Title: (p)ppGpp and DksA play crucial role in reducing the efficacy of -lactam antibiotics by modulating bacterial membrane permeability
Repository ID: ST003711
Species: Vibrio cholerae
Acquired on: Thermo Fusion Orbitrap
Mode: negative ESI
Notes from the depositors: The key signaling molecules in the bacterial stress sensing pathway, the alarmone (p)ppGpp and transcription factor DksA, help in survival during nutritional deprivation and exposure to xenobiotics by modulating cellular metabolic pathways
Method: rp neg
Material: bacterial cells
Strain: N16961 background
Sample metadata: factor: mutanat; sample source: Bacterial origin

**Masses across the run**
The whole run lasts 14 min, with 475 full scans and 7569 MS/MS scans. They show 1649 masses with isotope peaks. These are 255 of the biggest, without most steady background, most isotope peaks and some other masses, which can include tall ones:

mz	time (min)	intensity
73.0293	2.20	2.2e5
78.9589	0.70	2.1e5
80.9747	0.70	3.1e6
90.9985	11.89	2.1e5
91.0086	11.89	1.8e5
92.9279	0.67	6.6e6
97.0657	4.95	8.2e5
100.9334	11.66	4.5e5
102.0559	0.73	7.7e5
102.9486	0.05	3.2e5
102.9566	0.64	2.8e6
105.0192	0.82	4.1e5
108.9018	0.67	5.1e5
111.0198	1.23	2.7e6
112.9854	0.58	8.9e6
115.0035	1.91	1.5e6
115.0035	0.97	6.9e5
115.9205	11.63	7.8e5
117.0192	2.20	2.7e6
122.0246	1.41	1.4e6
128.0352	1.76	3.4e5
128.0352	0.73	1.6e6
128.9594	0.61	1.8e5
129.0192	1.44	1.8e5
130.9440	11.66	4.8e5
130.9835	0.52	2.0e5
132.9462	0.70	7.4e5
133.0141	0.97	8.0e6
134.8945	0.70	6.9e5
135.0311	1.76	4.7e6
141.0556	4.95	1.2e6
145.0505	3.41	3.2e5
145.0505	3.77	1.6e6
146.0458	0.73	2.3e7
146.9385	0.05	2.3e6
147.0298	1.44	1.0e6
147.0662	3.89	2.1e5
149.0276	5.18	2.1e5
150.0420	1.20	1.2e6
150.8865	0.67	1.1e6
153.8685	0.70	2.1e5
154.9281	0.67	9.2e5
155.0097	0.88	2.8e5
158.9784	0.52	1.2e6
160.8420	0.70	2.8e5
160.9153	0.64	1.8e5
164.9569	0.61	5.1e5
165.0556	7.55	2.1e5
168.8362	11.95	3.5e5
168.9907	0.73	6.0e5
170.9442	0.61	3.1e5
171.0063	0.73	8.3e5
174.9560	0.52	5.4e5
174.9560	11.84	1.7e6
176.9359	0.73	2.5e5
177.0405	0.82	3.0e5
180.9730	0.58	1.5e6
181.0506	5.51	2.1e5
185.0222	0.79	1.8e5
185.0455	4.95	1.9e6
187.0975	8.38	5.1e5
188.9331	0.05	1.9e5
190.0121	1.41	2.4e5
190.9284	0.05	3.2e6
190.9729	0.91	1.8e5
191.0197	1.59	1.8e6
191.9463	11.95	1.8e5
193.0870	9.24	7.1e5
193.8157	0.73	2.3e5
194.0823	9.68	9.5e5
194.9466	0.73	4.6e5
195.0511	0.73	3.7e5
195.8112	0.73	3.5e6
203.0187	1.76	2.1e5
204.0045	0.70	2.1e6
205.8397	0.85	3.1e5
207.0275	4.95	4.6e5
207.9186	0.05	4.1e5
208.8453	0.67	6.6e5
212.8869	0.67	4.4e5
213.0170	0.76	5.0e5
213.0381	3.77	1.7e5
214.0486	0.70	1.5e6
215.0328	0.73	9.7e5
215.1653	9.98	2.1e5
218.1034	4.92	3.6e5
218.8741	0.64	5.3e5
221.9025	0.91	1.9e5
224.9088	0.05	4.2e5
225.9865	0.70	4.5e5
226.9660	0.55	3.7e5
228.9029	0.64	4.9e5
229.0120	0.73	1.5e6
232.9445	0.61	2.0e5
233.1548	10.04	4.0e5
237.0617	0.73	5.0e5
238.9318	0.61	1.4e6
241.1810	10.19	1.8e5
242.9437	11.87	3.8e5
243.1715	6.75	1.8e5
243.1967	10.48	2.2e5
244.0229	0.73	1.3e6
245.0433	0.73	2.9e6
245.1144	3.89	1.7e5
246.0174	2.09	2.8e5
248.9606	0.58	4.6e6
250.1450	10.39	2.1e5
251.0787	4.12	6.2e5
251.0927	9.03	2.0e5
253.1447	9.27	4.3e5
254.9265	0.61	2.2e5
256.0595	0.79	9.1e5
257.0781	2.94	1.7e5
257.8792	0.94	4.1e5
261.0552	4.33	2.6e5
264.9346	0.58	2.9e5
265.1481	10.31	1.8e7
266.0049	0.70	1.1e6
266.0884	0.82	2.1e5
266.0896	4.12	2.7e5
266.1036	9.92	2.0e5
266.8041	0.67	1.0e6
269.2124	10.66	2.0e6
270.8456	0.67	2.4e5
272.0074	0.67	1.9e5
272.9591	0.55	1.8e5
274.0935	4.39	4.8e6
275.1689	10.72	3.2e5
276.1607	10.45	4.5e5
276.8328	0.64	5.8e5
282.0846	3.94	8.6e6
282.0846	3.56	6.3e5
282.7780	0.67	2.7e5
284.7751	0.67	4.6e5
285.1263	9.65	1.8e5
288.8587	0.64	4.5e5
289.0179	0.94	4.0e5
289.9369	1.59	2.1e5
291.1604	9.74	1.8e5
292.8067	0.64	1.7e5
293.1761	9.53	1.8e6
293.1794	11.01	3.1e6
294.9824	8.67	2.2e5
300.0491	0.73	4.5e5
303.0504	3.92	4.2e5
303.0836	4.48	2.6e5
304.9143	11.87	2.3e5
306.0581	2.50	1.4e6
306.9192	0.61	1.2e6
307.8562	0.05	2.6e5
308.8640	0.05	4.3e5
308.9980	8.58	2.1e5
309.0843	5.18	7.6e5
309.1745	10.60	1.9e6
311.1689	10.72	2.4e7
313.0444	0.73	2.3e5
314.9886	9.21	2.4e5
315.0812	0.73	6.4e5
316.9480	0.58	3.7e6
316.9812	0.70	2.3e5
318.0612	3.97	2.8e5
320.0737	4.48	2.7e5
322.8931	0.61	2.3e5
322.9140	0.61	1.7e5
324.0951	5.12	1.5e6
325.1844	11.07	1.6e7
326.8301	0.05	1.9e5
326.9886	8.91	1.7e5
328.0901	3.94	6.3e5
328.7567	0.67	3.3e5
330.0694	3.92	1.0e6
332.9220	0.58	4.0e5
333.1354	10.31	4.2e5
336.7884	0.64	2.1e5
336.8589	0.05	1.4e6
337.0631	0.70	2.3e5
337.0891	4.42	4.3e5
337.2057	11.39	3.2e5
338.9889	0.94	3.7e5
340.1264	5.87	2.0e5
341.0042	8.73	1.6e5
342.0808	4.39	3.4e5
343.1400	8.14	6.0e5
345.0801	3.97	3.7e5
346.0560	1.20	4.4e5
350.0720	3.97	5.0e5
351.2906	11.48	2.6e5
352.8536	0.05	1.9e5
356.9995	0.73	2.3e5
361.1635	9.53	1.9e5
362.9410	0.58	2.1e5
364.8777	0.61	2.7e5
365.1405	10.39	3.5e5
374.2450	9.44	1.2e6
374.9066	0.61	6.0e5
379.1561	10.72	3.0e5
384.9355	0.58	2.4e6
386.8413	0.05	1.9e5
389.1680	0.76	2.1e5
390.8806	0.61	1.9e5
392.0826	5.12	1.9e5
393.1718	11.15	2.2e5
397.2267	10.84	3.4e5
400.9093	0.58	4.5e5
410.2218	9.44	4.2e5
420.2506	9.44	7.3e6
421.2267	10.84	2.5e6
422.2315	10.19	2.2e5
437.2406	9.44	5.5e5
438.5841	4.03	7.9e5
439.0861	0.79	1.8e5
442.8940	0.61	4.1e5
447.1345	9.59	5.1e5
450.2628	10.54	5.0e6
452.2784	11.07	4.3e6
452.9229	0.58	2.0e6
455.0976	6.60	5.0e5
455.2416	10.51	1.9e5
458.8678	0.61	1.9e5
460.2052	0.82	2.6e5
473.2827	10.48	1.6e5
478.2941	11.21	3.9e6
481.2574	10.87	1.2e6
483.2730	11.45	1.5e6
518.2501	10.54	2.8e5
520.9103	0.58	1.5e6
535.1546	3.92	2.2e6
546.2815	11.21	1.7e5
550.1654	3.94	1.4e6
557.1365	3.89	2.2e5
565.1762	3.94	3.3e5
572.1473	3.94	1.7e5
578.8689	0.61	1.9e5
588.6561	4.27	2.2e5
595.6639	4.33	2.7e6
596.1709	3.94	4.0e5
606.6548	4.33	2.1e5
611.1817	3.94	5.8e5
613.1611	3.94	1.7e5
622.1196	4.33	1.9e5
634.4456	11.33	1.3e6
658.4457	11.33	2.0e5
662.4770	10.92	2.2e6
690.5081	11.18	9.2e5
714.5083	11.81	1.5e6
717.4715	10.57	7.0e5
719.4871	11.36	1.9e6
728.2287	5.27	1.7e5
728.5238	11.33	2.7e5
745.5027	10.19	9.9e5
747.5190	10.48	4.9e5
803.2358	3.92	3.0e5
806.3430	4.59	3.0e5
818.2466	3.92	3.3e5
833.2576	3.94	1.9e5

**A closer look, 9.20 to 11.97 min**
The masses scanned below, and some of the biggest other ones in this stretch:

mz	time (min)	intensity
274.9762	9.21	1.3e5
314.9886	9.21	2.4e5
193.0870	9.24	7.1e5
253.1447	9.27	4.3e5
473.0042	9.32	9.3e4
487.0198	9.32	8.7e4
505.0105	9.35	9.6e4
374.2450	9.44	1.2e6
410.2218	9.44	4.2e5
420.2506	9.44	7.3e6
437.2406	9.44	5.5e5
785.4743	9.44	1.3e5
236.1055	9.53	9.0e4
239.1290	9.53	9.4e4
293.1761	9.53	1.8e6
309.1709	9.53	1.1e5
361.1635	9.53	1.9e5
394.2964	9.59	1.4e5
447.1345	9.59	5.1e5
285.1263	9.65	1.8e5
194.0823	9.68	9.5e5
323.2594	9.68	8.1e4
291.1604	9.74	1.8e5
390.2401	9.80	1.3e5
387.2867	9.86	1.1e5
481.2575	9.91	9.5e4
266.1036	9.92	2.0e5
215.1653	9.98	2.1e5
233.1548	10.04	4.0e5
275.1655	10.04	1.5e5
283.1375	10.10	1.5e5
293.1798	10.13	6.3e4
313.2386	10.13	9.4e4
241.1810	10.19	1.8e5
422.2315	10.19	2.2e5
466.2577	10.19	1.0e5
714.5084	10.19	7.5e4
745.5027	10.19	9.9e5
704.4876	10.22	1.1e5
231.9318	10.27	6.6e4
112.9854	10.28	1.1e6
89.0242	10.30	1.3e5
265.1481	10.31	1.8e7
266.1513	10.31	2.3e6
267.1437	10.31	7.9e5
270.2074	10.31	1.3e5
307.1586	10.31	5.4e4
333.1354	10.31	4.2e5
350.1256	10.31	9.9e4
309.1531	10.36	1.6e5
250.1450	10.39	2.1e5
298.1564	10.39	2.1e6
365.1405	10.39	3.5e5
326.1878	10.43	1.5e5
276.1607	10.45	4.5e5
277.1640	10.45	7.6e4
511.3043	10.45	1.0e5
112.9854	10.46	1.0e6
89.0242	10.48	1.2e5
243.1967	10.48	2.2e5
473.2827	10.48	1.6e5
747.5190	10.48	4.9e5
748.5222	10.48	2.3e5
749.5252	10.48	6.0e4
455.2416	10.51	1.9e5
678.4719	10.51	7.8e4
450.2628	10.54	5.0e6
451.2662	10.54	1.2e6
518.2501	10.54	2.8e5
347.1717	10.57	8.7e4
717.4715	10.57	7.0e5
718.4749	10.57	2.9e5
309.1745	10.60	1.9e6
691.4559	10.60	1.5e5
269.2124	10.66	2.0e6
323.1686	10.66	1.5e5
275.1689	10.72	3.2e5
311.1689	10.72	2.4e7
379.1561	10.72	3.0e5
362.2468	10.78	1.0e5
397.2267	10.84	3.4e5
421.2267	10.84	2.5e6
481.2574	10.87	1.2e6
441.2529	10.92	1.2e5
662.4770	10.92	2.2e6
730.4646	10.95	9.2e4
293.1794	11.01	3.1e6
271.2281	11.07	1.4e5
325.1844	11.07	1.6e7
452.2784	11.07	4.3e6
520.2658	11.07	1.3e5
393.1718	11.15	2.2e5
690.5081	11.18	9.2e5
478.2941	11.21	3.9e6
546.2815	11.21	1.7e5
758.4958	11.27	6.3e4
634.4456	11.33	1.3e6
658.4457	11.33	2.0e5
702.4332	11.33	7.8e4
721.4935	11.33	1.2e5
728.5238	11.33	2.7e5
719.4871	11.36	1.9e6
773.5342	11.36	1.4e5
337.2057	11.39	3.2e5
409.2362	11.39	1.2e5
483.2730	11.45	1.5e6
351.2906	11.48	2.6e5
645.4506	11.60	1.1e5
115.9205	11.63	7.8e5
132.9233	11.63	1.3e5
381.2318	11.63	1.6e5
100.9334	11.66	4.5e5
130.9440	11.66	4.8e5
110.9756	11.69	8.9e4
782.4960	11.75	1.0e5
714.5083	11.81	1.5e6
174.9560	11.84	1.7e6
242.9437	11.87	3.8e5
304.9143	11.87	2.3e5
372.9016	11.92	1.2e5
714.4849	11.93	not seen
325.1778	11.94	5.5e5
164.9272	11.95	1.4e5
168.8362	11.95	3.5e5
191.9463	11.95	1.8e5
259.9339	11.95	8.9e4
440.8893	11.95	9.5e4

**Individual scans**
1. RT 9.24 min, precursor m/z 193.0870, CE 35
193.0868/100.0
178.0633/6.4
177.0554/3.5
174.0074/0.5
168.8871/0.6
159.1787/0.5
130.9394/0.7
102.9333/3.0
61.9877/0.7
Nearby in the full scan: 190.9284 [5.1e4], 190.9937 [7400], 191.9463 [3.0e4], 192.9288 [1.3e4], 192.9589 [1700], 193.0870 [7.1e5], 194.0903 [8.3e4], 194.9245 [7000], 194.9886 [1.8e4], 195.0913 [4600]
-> Ion formula C11H13O3-; adduct and structure open.
Peak formulas, by exact mass:
177.0554 C10H9O3- (CH4 lost)
178.0633 C10H10O3-•
193.0868 precursor

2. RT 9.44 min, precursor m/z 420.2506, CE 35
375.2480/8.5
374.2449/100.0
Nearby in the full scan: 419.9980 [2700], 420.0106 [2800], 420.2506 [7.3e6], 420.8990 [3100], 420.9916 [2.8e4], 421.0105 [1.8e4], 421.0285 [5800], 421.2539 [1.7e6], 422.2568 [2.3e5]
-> Ion formula C22H34N3O5-; adduct and structure open. Class: Benzene and substituted derivatives.
Peak formulas, by exact mass:
374.2449 C21H32N3O3- (CH2O2 lost)

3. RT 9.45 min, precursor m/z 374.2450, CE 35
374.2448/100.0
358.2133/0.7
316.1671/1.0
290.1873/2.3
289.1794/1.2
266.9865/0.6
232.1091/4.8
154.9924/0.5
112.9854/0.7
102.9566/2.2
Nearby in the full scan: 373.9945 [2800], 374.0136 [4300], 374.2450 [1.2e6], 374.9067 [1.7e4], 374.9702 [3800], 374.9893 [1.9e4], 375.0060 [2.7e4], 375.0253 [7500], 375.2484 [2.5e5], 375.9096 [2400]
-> Appears at about the same time as scan 2, and the two masses fit one molecule, C21H33N3O3, as [M+HCOO]- there and [M-H]- here. Tentatively CC(C)(C)C(=O)Nc1cc(NC(=O)C(C)(C)C)cc(NC(=O)C(C)(C)C)c1 (C21H33N3O3, [M-H]-). Class: Benzene and substituted derivatives.
Peak formulas, by exact mass:
232.1091 C12H14N3O2-
289.1794 C16H23N3O2-•
290.1873 C16H24N3O2- (C5H8O lost)
316.1671 C17H22N3O3- (C4H10 lost)
358.2133 C20H28N3O3- (CH4 lost)
374.2448 precursor
Chance of each structure for C21H33N3O3 [M-H]-:
CC(C)(C)C(=O)Nc1cc(NC(=O)C(C)(C)C)cc(NC(=O)C(C)(C)C)c1: 0.62
CC(C)(C)C(=O)Nc1ccc(NC(=O)C(C)(C)C)c(NC(=O)C(C)(C)C)c1: 0.03
something else: 0.35

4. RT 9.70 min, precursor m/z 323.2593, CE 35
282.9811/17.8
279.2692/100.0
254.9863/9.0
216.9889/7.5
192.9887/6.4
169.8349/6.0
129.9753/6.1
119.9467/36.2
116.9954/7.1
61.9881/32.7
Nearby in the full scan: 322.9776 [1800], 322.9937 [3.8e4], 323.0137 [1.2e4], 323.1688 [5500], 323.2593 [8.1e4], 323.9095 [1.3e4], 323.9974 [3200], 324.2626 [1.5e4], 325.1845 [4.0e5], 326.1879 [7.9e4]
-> Ion formula C20H35O3-; adduct and structure open.
Peak formulas, by exact mass:
279.2692 C19H35O- (CO2 lost)

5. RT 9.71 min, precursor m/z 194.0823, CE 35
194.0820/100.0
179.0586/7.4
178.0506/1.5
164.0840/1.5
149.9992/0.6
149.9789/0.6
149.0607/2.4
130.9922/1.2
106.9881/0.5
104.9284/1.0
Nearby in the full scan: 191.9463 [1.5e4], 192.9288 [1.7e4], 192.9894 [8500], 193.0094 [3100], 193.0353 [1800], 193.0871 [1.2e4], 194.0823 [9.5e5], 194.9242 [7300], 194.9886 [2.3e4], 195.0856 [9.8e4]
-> Ion C10H12NO3-, likely [M-H]- of C10H13NO3; structure open.
Peak formulas, by exact mass:
149.0607 C9H9O2- (CH3NO lost)
178.0506 C9H8NO3- (CH4 lost)
179.0586 C9H9NO3-•
194.0820 precursor
Chance of each structure for C10H13NO3 [M-H]-:
2-tert-butyl-4-nitrophenol, CC(C)(C)c1cc([N+](=O)[O-])ccc1O: 0.15
something else: 0.85

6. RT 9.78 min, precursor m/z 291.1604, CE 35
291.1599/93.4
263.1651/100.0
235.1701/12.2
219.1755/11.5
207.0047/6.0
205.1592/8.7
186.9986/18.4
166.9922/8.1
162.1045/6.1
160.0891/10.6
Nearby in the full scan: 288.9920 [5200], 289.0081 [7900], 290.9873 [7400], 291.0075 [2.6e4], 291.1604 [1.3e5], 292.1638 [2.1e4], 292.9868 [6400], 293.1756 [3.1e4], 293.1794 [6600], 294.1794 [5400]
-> Ion C17H23O4-, likely [M-H]- of C17H24O4; structure open.
Peak formulas, by exact mass:
160.0891 C11H12O-•
205.1592 C14H21O- (C3H2O3 lost)
219.1755 C15H23O- (C2O3 lost)
235.1701 C15H23O2- (C2O2 lost)
263.1651 C16H23O3- (CO lost)
291.1599 precursor
Chance of each structure for C17H24O4 [M-H]-:
3-(3,5-ditert-butyl-4-hydroxyphenyl)-2-oxopropanoic acid, CC(C)(C)c1cc(CC(=O)C(=O)O)cc(C(C)(C)C)c1O: 0.15
something else: 0.85

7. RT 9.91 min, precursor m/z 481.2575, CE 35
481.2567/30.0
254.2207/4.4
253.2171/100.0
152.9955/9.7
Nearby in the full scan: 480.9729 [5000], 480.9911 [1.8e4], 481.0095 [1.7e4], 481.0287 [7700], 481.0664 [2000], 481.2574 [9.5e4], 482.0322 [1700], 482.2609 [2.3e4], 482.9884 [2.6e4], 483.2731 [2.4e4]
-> Lipid: LPG 16:1 (C22H43O9P, [M-H]-).
Peak formulas, by exact mass:
152.9955 C3H6O5P-
253.2171 C16H29O2-
481.2567 precursor

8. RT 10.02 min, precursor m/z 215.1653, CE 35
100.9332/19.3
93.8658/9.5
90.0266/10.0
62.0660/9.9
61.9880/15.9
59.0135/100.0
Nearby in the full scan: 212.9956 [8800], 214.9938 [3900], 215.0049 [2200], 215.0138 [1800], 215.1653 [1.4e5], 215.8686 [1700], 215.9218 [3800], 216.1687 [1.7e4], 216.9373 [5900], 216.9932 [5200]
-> Ion formula C12H23O3-; adduct and structure open.
Peak formulas, by exact mass:
59.0135 C2H3O2-

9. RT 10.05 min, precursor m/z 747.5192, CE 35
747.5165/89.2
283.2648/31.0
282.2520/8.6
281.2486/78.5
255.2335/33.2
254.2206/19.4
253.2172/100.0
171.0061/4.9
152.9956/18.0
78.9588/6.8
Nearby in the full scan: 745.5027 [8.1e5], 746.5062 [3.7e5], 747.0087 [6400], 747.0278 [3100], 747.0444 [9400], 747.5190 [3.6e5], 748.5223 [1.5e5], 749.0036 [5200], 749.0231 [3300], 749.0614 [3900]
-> [M-H]- of PG 34:1, C40H77O10P (rule-based lipid annotation).
Peak formulas, by exact mass:
78.9588 O3P-
152.9956 C3H6O5P-
171.0061 C3H8O6P-
253.2172 C16H29O2-
255.2335 C16H31O2-
281.2486 C18H33O2-
283.2648 C18H35O2-
747.5165 precursor

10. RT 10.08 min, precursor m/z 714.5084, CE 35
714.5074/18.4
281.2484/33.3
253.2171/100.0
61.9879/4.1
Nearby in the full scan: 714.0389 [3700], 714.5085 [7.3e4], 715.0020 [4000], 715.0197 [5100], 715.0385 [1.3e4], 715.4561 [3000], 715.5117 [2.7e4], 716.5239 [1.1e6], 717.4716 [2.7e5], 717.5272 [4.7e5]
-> [M-H]- of PE 16:1_18:1, C39H74NO8P (rule-based lipid annotation).
Peak formulas, by exact mass:
253.2171 C16H29O2-
281.2484 C18H33O2-
714.5074 precursor

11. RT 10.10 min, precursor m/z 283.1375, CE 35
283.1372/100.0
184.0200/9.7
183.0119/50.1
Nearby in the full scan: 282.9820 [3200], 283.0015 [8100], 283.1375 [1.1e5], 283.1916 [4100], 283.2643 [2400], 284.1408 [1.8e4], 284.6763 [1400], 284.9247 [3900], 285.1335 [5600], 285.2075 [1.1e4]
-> Ion C15H23O3S-, likely [M-H]- of C15H24O3S; structure open. Class: Benzene and substituted derivatives.
Peak formulas, by exact mass:
183.0119 C8H7O3S-
184.0200 C8H8O3S-•
283.1372 precursor
Chance of each structure for C15H24O3S [M-H]-:
4-nonan-2-ylbenzenesulfonic acid, CCCCCCCC(C)c1ccc(S(=O)(=O)O)cc1: 0.10
4-(4,6-dimethylheptan-2-yl)benzenesulfonic acid, CC(C)CC(C)CC(C)c1ccc(S(=O)(=O)O)cc1: 0.04
something else: 0.86

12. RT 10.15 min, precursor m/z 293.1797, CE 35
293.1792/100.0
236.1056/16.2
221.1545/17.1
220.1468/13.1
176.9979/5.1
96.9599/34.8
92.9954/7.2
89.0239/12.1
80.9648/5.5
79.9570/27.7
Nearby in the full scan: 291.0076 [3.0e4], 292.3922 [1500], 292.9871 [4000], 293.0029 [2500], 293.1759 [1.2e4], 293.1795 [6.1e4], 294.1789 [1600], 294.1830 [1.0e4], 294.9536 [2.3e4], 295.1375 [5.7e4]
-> Ion C14H29O4S-, likely [M-H]- of C14H30O4S; structure open.
Peak formulas, by exact mass:
80.9648 HO3S-
89.0239 C3H5O3-
96.9599 HO4S-
221.1545 C14H21O2-
293.1792 precursor

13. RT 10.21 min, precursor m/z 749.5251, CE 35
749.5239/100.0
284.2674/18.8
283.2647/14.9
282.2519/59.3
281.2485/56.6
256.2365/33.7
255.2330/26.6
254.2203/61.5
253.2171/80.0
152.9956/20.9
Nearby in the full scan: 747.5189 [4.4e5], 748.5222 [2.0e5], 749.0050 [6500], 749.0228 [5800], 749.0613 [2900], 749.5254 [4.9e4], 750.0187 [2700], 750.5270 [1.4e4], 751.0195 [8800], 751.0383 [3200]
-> Tentative composition C40H76O10P-. What was isolated is the M+2 isotope of that ion.

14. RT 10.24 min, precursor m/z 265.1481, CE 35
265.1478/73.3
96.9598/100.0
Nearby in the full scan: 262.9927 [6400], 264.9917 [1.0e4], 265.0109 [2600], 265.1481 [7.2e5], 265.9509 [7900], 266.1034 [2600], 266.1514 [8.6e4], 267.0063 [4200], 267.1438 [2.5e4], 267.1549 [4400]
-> Likely Dodecyl sulfate, CCCCCCCCCCCCOS(=O)(=O)O or a close isomer (C12H26O4S, [M-H]-). Class: Organic sulfuric acids and derivatives.
Peak formulas, by exact mass:
96.9598 HO4S-
265.1478 precursor

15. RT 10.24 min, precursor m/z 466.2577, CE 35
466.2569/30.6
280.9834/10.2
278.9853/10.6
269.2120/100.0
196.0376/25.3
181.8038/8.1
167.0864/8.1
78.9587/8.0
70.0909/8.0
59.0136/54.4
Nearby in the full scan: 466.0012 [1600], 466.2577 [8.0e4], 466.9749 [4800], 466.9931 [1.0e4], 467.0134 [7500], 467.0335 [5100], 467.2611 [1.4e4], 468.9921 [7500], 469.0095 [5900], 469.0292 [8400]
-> Tentative composition C21H41NO8P-. This scan alone may not settle the call.
Peak formulas, by exact mass:
59.0136 C2H3O2-
78.9587 O3P-
167.0864 C13H11-
196.0376 C5H11NO5P-
269.2120 C16H29O3-
466.2569 precursor

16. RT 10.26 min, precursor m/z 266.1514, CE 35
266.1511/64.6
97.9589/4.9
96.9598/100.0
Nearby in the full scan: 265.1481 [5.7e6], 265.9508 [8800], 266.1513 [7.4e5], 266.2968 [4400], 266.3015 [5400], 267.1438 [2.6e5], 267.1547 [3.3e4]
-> Likely Dodecyl sulfate, CCCCCCCCCCCCOS(=O)(=O)O or a close isomer (C12H26O4S, [M-H]-). Class: Organic sulfuric acids and derivatives. What was isolated is the M+1 isotope of that ion.

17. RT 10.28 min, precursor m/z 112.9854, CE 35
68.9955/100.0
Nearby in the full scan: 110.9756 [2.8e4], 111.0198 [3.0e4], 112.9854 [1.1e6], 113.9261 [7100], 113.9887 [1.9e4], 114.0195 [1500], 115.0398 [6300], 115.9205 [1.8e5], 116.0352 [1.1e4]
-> Likely Trifluoroacetic acid, O=C(O)C(F)(F)F (C2HF3O2, [M-H]-). Class: Carboxylic acids and derivatives.
Peak formulas, by exact mass:
68.9955 CF3- (CO2 lost)
Chance of each structure for C2HF3O2 [M-H]-:
Trifluoroacetic acid, O=C(O)C(F)(F)F: 0.81
something else: 0.19

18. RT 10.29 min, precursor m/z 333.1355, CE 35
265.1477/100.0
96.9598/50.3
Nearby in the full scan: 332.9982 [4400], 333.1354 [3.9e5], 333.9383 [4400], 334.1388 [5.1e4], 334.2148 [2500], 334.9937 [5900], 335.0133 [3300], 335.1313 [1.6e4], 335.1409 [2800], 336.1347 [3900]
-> Elutes with scan 14, and the two masses fit one molecule, C12H26O4S, as [M-H]- there and [M-H+HCOONa]- here. Likely Dodecyl sulfate, CCCCCCCCCCCCOS(=O)(=O)O or a close isomer (C12H26O4S, [M-H+HCOONa]-). Class: Organic sulfuric acids and derivatives. Another ion of the same compound would help confirm this.
Peak formulas, by exact mass:
96.9598 HO4S-
265.1477 C12H25O4S- (CHNaO2 lost)

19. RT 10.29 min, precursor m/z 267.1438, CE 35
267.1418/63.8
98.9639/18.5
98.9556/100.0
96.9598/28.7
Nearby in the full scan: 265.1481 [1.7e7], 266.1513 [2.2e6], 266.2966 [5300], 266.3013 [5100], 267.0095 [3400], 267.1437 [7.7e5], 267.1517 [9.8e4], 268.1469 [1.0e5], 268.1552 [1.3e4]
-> Likely inorganic or metal-containing ion.

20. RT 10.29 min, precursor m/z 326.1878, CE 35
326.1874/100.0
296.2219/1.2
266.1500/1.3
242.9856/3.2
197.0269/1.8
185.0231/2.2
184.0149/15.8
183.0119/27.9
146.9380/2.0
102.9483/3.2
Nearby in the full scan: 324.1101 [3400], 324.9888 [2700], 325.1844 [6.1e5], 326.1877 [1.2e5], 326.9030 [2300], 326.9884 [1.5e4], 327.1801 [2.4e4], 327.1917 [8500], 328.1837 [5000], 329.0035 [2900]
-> [M-H]- of C18H30O3S; a weak lead is 4-dodecan-6-ylbenzenesulfonic acid, CCCCCCC(CCCCC)c1ccc(S(=O)(=O)O)cc1 or something close to it. Class: Benzene and substituted derivatives. What was isolated is the M+1 isotope of that ion.

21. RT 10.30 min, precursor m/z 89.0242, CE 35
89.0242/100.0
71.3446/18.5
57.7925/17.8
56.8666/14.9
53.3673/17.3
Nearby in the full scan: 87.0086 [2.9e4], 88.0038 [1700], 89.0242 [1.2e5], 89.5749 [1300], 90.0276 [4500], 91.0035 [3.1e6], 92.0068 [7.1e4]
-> Ion formula C3H5O3-; adduct and structure open. May be an in-source fragment.

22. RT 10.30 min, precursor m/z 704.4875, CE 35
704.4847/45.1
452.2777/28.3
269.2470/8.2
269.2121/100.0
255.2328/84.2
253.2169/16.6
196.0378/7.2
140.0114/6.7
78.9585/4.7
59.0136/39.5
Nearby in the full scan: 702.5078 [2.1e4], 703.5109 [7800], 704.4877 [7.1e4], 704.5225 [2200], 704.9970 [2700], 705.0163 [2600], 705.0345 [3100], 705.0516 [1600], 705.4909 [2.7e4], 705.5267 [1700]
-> A weak lead: PE 32:1;O, C37H72NO9P, [M-H]-.
Peak formulas, by exact mass:
59.0136 C2H3O2-
78.9585 O3P-
140.0114 C2H7NO4P-
196.0378 C5H11NO5P-
253.2169 C16H29O2-
255.2328 C16H31O2-
269.2121 C16H29O3-
452.2777 C21H43NO7P-
704.4847 precursor

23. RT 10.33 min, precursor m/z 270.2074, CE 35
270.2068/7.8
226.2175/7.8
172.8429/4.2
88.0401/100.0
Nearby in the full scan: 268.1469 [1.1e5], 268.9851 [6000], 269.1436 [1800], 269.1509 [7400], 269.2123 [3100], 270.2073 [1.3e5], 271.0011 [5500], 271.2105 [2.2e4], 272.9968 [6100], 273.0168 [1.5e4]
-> Ion C15H28NO3-, likely [M-H]- of C15H29NO3; structure open. Class: Carboxylic acids and derivatives.
Peak formulas, by exact mass:
88.0401 C3H6NO2-
226.2175 C14H28NO- (CO2 lost)
270.2068 precursor
Chance of each structure for C15H29NO3 [M-H]-:
N-Dodecanoyl-N-methylglycine, CCCCCCCCCCCC(=O)N(C)CC(=O)O: 0.15
2-(dodecanoylamino)propanoic acid, CCCCCCCCCCCC(=O)NC(C)C(=O)O: 0.13
something else: 0.72

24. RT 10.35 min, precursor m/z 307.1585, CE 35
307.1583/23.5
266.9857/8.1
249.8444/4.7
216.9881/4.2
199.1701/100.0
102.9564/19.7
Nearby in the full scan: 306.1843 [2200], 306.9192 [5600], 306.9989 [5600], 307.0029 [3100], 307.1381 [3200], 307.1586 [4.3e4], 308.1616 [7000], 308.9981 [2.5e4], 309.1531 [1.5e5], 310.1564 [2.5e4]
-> Tentative composition C14H27O5S-.
Peak formulas, by exact mass:
199.1701 C12H23O2-
307.1583 precursor

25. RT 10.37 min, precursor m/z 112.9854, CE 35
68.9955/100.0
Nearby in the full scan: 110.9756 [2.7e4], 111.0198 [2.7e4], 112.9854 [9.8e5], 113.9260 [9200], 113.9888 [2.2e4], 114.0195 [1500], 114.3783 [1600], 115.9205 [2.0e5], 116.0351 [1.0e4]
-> Likely Trifluoroacetic acid, O=C(O)C(F)(F)F (C2HF3O2, [M-H]-). Class: Carboxylic acids and derivatives.
Peak formulas, by exact mass:
68.9955 CF3- (CO2 lost)
Chance of each structure for C2HF3O2 [M-H]-:
Trifluoroacetic acid, O=C(O)C(F)(F)F: 0.81
something else: 0.19

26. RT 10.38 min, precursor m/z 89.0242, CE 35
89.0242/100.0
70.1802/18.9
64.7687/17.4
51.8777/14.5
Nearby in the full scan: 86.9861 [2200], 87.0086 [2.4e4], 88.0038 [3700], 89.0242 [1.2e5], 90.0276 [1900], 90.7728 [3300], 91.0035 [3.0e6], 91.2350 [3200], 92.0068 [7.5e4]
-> Tentative composition C3H5O3-. May be an in-source fragment.

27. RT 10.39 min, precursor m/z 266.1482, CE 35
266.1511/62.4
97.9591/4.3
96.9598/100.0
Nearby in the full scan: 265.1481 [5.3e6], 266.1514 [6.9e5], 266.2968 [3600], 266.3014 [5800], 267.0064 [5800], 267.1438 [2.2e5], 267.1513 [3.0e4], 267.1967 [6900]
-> Likely inorganic or metal-containing ion. The spectrum may be mixed.

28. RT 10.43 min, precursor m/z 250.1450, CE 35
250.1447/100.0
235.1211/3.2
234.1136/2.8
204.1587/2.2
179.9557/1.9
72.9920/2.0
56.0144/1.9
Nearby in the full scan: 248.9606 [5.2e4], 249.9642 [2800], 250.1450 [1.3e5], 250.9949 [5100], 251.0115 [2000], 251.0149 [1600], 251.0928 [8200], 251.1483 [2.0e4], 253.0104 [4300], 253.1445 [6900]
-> Ion C14H20NO3-, likely [M-H]- of C14H21NO3; structure open.
Peak formulas, by exact mass:
56.0144 C2H2NO-
72.9920 C2HO3-
234.1136 C13H16NO3- (CH4 lost)
235.1211 C13H17NO3-•
250.1447 precursor
Chance of each structure for C14H21NO3 [M-H]-:
2,4-di-tert-butyl-6-nitrophenol, CC(C)(C)c1cc([N+](=O)[O-])c(O)c(C(C)(C)C)c1: 0.39
something else: 0.61

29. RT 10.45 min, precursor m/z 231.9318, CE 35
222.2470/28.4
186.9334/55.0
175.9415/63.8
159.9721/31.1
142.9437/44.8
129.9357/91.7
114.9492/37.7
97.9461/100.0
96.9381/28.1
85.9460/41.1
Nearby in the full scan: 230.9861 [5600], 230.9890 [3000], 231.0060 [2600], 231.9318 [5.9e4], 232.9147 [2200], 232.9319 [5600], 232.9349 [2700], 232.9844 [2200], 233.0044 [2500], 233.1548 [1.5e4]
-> Likely inorganic or metal-containing ion.

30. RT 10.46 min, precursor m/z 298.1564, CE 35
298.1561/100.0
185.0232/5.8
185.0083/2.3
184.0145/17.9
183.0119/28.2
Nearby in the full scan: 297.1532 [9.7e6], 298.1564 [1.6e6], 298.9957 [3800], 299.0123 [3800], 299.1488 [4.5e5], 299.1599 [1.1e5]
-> Ion C16H25O3S-, likely [M-H]- of C16H26O3S; structure open. Class: Benzene and substituted derivatives. What was isolated is the M+1 isotope of that ion.

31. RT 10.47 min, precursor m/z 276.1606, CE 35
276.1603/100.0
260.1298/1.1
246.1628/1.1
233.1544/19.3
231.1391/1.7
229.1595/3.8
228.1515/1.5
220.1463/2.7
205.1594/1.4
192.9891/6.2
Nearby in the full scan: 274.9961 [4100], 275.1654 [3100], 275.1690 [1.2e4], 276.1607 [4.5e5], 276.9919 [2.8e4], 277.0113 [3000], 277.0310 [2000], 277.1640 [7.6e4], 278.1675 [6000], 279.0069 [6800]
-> Likely 2,6-ditert-butyl-4-[(E)-2-nitroethenyl]phenol, CC(C)(C)c1cc(C=C[N+](=O)[O-])cc(C(C)(C)C)c1O (C16H23NO3, [M-H]-). Class: Benzene and substituted derivatives.
Peak formulas, by exact mass:
205.1594 C14H21O- (*c1cc(C(C)(C)C)c(O)c(C(C)(C)C)c1)
220.1463 C14H20O2-•
231.1391 C15H19O2- (CH3NO lost)
233.1544 C15H21O2- (HNCO lost)
260.1298 C15H18NO3- (CH4 lost)
276.1603 precursor
Chance of each structure for C16H23NO3 [M-H]-:
2,6-ditert-butyl-4-[(E)-2-nitroethenyl]phenol, CC(C)(C)c1cc(C=C[N+](=O)[O-])cc(C(C)(C)C)c1O: 0.73
something else: 0.27

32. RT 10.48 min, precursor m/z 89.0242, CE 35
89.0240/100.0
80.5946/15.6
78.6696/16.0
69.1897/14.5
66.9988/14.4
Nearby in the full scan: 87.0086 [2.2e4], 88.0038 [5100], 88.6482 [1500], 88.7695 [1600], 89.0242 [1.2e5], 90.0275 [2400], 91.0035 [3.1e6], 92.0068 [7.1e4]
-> Tentative composition C3H5O3-. May be an in-source fragment.

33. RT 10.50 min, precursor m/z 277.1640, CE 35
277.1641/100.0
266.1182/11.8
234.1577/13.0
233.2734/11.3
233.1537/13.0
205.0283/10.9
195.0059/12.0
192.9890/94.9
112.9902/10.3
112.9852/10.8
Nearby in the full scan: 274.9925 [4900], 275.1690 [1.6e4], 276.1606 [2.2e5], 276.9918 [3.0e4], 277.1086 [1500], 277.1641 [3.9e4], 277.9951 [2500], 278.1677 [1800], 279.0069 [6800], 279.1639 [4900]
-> Ion formula C16H22NO3-; adduct and structure open. What was isolated is the M+1 isotope of that ion.

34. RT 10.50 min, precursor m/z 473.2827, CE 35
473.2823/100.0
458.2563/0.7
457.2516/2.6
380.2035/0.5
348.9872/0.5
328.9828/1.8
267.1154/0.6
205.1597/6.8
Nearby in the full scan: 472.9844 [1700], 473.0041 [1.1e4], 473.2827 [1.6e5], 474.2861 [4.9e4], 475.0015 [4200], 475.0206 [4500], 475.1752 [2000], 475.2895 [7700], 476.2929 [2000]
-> Ion C28H42O4P-, likely [M-H]- of C28H43O4P; structure open. This scan alone may not settle the call.
Peak formulas, by exact mass:
205.1597 C14H21O-
267.1154 C14H20O3P-
457.2516 C27H38O4P- (CH4 lost)
473.2823 precursor
Chance of each structure for C28H43O4P [M-H]-:
bis(2,4-ditert-butylphenyl) hydrogen phosphate, CC(C)(C)c1ccc(OP(=O)(O)Oc2ccc(C(C)(C)C)cc2C(C)(C)C)c(C(C)(C)C)c1: 0.39
bis(3,5-ditert-butyl-4-hydroxyphenyl)phosphinic acid, CC(C)(C)c1cc(P(=O)(O)c2cc(C(C)(C)C)c(O)c(C(C)(C)C)c2)cc(C(C)(C)C)c1O: 0.10
bis(3,5-ditert-butylphenyl) hydrogen phosphate, CC(C)(C)c1cc(OP(=O)(O)Oc2cc(C(C)(C)C)cc(C(C)(C)C)c2)cc(C(C)(C)C)c1: 0.04
something else: 0.47

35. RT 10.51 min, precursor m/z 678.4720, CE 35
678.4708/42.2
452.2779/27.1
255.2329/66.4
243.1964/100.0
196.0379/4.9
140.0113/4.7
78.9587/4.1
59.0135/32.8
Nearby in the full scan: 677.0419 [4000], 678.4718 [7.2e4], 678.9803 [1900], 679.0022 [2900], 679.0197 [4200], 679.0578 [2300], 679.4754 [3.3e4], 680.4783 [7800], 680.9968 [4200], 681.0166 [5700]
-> A weak lead: PE 30:0;O, C35H70NO9P, [M-H]-.
Peak formulas, by exact mass:
59.0135 C2H3O2-
78.9587 O3P-
140.0113 C2H7NO4P-
196.0379 C5H11NO5P-
243.1964 C14H27O3-
255.2329 C16H31O2-
452.2779 C21H43NO7P-
678.4708 precursor

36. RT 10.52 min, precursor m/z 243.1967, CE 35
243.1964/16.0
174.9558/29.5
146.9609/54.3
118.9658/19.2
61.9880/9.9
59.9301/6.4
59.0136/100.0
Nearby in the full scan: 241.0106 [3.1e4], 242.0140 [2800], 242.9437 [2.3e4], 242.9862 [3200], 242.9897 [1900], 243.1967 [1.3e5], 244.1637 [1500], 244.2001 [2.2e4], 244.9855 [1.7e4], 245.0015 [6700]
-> Ion C14H27O3-, likely [M-H]- of C14H28O3; structure open.

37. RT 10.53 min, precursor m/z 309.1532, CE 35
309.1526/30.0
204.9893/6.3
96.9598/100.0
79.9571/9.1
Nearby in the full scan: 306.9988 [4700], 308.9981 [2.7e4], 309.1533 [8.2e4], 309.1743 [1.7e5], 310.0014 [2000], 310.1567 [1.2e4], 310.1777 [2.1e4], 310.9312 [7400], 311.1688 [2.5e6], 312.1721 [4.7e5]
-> Likely copper adduct ion: CuC17H28N-. The spectrum may be mixed.

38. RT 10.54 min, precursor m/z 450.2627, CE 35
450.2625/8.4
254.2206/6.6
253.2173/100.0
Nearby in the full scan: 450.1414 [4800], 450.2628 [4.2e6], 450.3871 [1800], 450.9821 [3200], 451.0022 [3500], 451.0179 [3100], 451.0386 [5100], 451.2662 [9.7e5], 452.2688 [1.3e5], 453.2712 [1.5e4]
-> Lipid: LPE 16:1 (C21H42NO7P, [M-H]-).
Peak formulas, by exact mass:
253.2173 C16H29O2-
450.2625 precursor

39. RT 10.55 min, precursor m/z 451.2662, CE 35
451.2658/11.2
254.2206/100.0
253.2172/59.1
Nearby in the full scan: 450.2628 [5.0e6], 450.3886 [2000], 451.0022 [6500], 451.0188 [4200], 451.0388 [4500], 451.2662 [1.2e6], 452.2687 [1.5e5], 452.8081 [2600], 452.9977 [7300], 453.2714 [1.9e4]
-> Ion formula C21H41NO7P-; adduct and structure open. What was isolated is the M+1 isotope of that ion.

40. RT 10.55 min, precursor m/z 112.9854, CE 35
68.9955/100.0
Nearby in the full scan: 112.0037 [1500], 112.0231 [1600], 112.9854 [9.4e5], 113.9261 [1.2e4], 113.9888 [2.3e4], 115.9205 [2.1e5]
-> Likely Trifluoroacetic acid, O=C(O)C(F)(F)F (C2HF3O2, [M-H]-). Class: Carboxylic acids and derivatives. This scan alone may not settle the call.
Peak formulas, by exact mass:
68.9955 CF3- (CO2 lost)
Chance of each structure for C2HF3O2 [M-H]-:
Trifluoroacetic acid, O=C(O)C(F)(F)F: 0.77
something else: 0.23

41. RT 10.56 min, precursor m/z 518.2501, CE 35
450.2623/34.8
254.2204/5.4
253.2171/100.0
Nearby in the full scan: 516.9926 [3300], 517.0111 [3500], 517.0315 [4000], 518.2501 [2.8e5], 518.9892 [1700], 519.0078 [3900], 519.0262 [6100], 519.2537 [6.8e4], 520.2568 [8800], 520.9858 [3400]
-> Appears at about the same time as scan 38, and the two masses fit one molecule, C21H42NO7P, as [M-H]- there and [M-H+HCOONa]- here. A weak lead: LPE 16:1, C21H42NO7P, [M-H+HCOONa]-. Another ion of the same compound would help confirm this.
Peak formulas, by exact mass:
253.2171 C16H29O2-
450.2623 C21H41NO7P- (CHNaO2 lost)

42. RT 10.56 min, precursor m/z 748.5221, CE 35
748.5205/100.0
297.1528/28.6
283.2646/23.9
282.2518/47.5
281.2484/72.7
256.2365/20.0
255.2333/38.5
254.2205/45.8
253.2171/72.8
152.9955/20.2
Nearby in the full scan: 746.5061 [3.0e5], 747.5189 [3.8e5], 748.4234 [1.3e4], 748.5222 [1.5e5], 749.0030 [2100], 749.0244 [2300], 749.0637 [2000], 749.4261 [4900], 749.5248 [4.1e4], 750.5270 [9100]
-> Tentative composition C40H76O10P-.

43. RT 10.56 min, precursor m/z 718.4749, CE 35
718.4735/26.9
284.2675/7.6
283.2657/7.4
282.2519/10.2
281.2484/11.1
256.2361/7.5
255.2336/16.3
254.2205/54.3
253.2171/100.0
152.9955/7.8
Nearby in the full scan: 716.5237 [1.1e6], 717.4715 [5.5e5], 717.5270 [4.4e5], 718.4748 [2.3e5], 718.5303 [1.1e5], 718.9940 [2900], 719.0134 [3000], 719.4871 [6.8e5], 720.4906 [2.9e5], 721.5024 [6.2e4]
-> Tentative composition C38H70O10P-.

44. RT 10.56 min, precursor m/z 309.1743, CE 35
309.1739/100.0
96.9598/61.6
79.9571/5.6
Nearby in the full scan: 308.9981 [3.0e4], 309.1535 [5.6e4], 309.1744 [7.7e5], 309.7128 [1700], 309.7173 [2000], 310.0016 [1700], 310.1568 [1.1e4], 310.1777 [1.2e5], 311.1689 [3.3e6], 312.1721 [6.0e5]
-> Likely C12-ae1s (tentative), CCCCCCCCCCCCOCCOS(=O)(=O)O or a close isomer (C14H30O5S, [M-H]-). Class: Organic sulfuric acids and derivatives.
Peak formulas, by exact mass:
96.9598 HO4S-
309.1739 precursor

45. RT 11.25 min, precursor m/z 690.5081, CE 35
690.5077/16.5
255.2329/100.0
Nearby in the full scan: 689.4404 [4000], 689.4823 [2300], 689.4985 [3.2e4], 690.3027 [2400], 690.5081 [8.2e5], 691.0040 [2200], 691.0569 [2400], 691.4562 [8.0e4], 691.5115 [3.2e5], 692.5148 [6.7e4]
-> [M-H]- of PE 16:0_16:0, C37H74NO8P (rule-based lipid annotation). Branching and the place of the chain on the backbone are not determined.
Peak formulas, by exact mass:
255.2329 C16H31O2-
690.5077 precursor

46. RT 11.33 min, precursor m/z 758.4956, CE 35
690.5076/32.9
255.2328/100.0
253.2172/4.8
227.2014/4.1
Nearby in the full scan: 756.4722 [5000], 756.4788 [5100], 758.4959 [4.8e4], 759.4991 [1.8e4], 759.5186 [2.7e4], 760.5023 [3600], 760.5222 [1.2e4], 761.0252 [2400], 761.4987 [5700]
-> Appears at about the same time as scan 45, and together they fit one molecule, C37H74NO8P, as [M-H]- there and [M-H+HCOONa]- here. Probably PE 32:0, C37H74NO8P, as [M-H+HCOONa]-. Another ion of the same compound would help confirm this.
Peak formulas, by exact mass:
227.2014 C14H27O2-
253.2172 C16H29O2-
255.2328 C16H31O2-
690.5076 C37H73NO8P- (CHNaO2 lost)

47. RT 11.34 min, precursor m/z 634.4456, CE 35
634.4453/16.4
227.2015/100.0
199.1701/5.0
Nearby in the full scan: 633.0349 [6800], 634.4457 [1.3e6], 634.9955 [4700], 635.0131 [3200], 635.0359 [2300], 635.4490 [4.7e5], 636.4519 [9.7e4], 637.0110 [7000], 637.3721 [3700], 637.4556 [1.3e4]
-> [M-H]- of PE 14:0_14:0, C33H66NO8P (rule-based lipid annotation).
Peak formulas, by exact mass:
199.1701 C12H23O2-
227.2015 C14H27O2-
634.4453 precursor

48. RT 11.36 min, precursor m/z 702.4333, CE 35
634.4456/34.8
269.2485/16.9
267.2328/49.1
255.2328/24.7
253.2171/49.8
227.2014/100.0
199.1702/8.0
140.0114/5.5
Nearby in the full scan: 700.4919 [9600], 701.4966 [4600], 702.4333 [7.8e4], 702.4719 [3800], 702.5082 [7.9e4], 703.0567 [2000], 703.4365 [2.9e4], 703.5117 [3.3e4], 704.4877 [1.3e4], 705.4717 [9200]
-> Comes out with scan 47, and together they fit one molecule, C33H66NO8P, as [M-H]- there and [M-H+HCOONa]- here. A weak lead: PE 28:0, C33H66NO8P, [M-H+HCOONa]-. Another ion of the same compound would help confirm this. The spectrum may be mixed.
Peak formulas, by exact mass:
199.1702 C12H23O2-
227.2014 C14H27O2-
253.2171 C16H29O2-
255.2328 C16H31O2-
267.2328 C17H31O2-
269.2485 C17H33O2-
634.4456 C33H65NO8P- (CHNaO2 lost)

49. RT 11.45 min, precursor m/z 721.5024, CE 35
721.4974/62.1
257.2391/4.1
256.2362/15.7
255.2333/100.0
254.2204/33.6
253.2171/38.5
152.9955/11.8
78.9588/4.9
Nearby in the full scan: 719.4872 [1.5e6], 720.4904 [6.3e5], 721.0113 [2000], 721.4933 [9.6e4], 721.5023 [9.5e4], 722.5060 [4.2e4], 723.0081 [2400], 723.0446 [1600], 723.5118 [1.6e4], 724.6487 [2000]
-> Tentative composition C38H74O10P-. The spectrum may be mixed.
Peak formulas, by exact mass:
78.9588 O3P-
152.9955 C3H6O5P-
253.2171 C16H29O2-
255.2333 C16H31O2-
721.4974 precursor

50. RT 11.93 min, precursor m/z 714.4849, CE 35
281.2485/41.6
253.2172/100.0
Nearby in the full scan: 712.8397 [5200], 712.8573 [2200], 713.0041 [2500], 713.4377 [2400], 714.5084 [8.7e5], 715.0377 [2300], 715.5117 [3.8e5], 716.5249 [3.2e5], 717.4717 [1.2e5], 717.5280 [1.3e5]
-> Tentative formulas, best first: C35H74NO9P2- 0.67. Under C35H74NO9P2-: peaks explained: 281.2485 C18H33O2-, 253.2172 C16H29O2-.

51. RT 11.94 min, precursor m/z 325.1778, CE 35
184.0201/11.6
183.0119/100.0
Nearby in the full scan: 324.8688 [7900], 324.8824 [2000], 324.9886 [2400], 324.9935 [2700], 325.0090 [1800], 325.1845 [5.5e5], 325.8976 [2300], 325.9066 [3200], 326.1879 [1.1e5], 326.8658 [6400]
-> Likely iron adduct ion: FeC12H33N2O4-.

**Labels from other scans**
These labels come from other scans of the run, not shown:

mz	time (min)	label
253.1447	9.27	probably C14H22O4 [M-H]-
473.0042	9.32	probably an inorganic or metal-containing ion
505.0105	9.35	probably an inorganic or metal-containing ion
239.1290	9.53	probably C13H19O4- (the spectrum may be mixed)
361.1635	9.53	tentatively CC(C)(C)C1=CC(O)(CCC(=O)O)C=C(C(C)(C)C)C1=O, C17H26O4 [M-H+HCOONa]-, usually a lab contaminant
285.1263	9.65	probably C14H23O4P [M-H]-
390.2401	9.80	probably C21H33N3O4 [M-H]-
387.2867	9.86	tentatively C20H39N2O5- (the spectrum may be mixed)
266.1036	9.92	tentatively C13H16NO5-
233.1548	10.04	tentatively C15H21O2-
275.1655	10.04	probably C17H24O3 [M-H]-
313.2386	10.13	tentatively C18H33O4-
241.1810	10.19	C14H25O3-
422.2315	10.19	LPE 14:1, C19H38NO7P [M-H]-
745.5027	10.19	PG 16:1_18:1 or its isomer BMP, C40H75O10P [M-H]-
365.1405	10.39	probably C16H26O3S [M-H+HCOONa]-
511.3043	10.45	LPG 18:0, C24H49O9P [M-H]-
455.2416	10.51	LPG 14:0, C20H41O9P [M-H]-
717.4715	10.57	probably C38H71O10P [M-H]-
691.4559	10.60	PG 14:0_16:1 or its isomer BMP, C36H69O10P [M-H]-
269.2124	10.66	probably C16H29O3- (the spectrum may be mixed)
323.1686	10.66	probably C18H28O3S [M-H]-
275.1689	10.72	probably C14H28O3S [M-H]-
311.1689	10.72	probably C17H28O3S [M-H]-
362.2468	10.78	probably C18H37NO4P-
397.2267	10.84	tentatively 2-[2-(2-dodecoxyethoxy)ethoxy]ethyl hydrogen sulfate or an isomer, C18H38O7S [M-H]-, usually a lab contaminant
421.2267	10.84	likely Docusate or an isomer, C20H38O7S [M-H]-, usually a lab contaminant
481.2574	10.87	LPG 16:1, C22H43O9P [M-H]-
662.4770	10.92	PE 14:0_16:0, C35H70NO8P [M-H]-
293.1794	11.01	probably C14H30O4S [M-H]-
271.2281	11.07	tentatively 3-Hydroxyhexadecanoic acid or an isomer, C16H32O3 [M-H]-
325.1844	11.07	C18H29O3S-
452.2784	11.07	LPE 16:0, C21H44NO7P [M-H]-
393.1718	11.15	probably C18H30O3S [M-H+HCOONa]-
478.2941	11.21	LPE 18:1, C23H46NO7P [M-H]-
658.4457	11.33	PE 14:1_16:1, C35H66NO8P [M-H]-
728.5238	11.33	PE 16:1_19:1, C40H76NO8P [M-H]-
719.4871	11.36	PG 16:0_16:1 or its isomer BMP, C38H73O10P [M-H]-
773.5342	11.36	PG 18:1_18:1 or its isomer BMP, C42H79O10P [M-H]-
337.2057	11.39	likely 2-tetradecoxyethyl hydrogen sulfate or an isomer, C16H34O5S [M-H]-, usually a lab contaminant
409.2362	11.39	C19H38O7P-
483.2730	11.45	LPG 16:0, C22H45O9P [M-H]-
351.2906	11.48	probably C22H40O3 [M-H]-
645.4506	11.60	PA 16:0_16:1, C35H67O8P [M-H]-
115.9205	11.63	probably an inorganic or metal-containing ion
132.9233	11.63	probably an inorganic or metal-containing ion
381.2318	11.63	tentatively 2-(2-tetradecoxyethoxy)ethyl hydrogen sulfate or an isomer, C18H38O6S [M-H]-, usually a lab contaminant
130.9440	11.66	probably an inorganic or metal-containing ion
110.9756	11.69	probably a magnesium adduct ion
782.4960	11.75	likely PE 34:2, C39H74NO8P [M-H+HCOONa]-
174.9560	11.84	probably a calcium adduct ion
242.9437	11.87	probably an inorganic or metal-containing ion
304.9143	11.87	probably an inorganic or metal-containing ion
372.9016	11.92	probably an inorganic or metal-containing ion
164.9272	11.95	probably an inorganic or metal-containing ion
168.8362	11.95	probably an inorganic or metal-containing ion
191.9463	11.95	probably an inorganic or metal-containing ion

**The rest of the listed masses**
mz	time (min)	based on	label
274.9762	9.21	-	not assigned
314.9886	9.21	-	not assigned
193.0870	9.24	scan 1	C11H13O3-
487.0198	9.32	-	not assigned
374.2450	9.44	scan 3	tentatively CC(C)(C)C(=O)Nc1cc(NC(=O)C(C)(C)C)cc(NC(=O)C(C)(C)C)c1, C21H33N3O3 [M-H]-, usually a lab contaminant
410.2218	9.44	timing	probably [M+Cl]- of the molecule that gives 374.2450 (C21H33N3O3), usually a lab contaminant
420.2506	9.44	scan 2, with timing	probably [M+HCOO]- of the molecule that gives 374.2450 (C21H33N3O3), usually a lab contaminant
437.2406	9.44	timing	probably [M+NO3]- of the molecule that gives 374.2450 (C21H33N3O3), usually a lab contaminant
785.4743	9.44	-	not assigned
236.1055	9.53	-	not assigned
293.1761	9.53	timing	probably [M-H]- of the molecule that gives 361.1635 (tentatively CC(C)(C)C1=CC(O)(CCC(=O)O)C=C(C(C)(C)C)C1=O), usually a lab contaminant
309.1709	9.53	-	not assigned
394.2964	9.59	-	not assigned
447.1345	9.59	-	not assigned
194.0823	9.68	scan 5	probably C10H13NO3 [M-H]-
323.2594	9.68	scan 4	C20H35O3-
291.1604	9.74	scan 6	probably C17H24O4 [M-H]-
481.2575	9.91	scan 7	LPG 16:1, C22H43O9P [M-H]-
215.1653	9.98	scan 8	C12H23O3-
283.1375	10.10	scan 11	probably C15H24O3S [M-H]-
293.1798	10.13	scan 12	probably C14H30O4S [M-H]-
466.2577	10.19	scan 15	tentatively C21H41NO8P-
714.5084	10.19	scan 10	PE 16:1_18:1, C39H74NO8P [M-H]-
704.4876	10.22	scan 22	tentatively PE 32:1;O, C37H72NO9P [M-H]-
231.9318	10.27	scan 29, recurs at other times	probably an inorganic or metal-containing ion (perhaps background, or a peak's tail)
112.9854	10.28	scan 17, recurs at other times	likely Trifluoroacetic acid, C2HF3O2 [M-H]-, usually a lab contaminant (perhaps background, or a peak's tail)
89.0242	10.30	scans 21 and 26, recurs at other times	probably C3H5O3- (perhaps background, or a peak's tail)
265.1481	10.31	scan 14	likely Dodecyl sulfate or an isomer, C12H26O4S [M-H]-, usually a lab contaminant
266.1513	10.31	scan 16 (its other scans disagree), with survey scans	probably an isotope peak of 265.1481
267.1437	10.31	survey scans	probably an isotope peak of 265.1481
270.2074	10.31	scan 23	probably C15H29NO3 [M-H]-
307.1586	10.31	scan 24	tentatively C14H27O5S-
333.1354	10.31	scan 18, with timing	probably [M-H+HCOONa]- of the molecule that gives 265.1481 (likely Dodecyl sulfate or an isomer), usually a lab contaminant
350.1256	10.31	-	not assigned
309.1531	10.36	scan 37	probably a copper adduct ion
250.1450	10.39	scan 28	probably C14H21NO3 [M-H]-
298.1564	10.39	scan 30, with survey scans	probably an isotope peak of 297.1531
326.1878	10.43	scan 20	perhaps an isotope peak of C18H29O3S-
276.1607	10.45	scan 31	likely 2,6-ditert-butyl-4-[(E)-2-nitroethenyl]phenol, C16H23NO3 [M-H]-, usually a lab contaminant
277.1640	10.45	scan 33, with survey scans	probably an isotope peak of 276.1607
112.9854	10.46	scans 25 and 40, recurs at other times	likely Trifluoroacetic acid, C2HF3O2 [M-H]-, usually a lab contaminant (perhaps background, or a peak's tail)
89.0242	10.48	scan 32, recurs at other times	tentatively C3H5O3- (perhaps background, or a peak's tail)
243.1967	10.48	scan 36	probably C14H28O3 [M-H]-
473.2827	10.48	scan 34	probably C28H43O4P [M-H]-
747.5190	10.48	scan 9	PG 34:1 or its isomer BMP, C40H77O10P [M-H]-
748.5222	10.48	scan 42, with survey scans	probably an isotope peak of 747.5190
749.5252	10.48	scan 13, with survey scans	probably an isotope peak of 747.5190
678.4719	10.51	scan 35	tentatively PE 30:0;O, C35H70NO9P [M-H]-
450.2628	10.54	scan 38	LPE 16:1, C21H42NO7P [M-H]-
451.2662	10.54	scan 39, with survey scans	probably an isotope peak of 450.2628
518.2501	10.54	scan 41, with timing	probably [M-H+HCOONa]- of the molecule that gives 450.2628 (LPE 16:1)
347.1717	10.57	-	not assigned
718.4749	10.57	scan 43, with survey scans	probably an isotope peak of 717.4715
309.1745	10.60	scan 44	likely C12-ae1s (tentative) or an isomer, C14H30O5S [M-H]-, usually a lab contaminant
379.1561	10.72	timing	probably [M-H+HCOONa]- of the molecule that gives 311.1689 (C17H28O3S)
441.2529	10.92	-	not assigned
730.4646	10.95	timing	probably [M-H+HCOONa]- of the molecule that gives 662.4770 (PE 14:0_16:0)
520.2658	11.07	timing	probably [M-H+HCOONa]- of the molecule that gives 452.2784 (LPE 16:0)
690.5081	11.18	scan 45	PE 16:0_16:0, C37H74NO8P [M-H]-
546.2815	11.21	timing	probably [M-H+HCOONa]- of the molecule that gives 478.2941 (LPE 18:1)
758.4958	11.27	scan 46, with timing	probably [M-H+HCOONa]- of the molecule that gives 690.5081 (PE 16:0_16:0)
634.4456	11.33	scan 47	PE 14:0_14:0, C33H66NO8P [M-H]-
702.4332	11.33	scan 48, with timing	probably [M-H+HCOONa]- of the molecule that gives 634.4456 (PE 14:0_14:0)
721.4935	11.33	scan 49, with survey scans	probably an isotope peak of 719.4871, and not the ion that its scan alone suggests
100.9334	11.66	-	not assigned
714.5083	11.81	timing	probably [M-H]- of the molecule that gives 782.4960 (likely PE 34:2)
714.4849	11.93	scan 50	not assigned
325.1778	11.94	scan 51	probably an iron adduct ion
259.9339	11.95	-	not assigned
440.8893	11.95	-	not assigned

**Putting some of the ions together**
- At 9.44 min, 4 masses probably come from one molecule, tentatively CC(C)(C)C(=O)Nc1cc(NC(=O)C(C)(C)C)cc(NC(=O)C(C)(C)C)c1 (C21H33N3O3), usually a lab contaminant: 374.2450 [M-H]-, 420.2506 [M+HCOO]-, 410.2218 [M+Cl]- and 437.2406 [M+NO3]-.
- At 9.53 min, 2 masses probably come from one molecule, tentatively CC(C)(C)C1=CC(O)(CCC(=O)O)C=C(C(C)(C)C)C1=O (C17H26O4), usually a lab contaminant: 361.1635 [M-H+HCOONa]- and 293.1761 [M-H]-.
- At 10.31 min, 2 masses probably come from one molecule, likely Dodecyl sulfate or an isomer (C12H26O4S), usually a lab contaminant: 265.1481 [M-H]- and 333.1354 [M-H+HCOONa]-.
- At 10.54 min, 2 masses probably come from one molecule, LPE 16:1 (C21H42NO7P): 450.2628 [M-H]- and 518.2501 [M-H+HCOONa]-.
- At 10.72 min, 2 masses probably come from one molecule, C17H28O3S: 311.1689 [M-H]- and 379.1561 [M-H+HCOONa]-.
- At 10.92 min, 2 masses probably come from one molecule, PE 14:0_16:0 (C35H70NO8P): 662.4770 [M-H]- and 730.4646 [M-H+HCOONa]-.
- At 11.07 min, 2 masses probably come from one molecule, LPE 16:0 (C21H44NO7P): 452.2784 [M-H]- and 520.2658 [M-H+HCOONa]-.
- At 11.18 min, 2 masses probably come from one molecule, PE 16:0_16:0 (C37H74NO8P): 690.5081 [M-H]- and 758.4958 [M-H+HCOONa]-.
- At 11.21 min, 2 masses probably come from one molecule, LPE 18:1 (C23H46NO7P): 478.2941 [M-H]- and 546.2815 [M-H+HCOONa]-.
- At 11.33 min, 2 masses probably come from one molecule, PE 14:0_14:0 (C33H66NO8P): 634.4456 [M-H]- and 702.4332 [M-H+HCOONa]-.
- At 11.75 min, 2 masses probably come from one molecule, likely PE 34:2 (C39H74NO8P): 782.4960 [M-H+HCOONa]- and 714.5083 [M-H]-.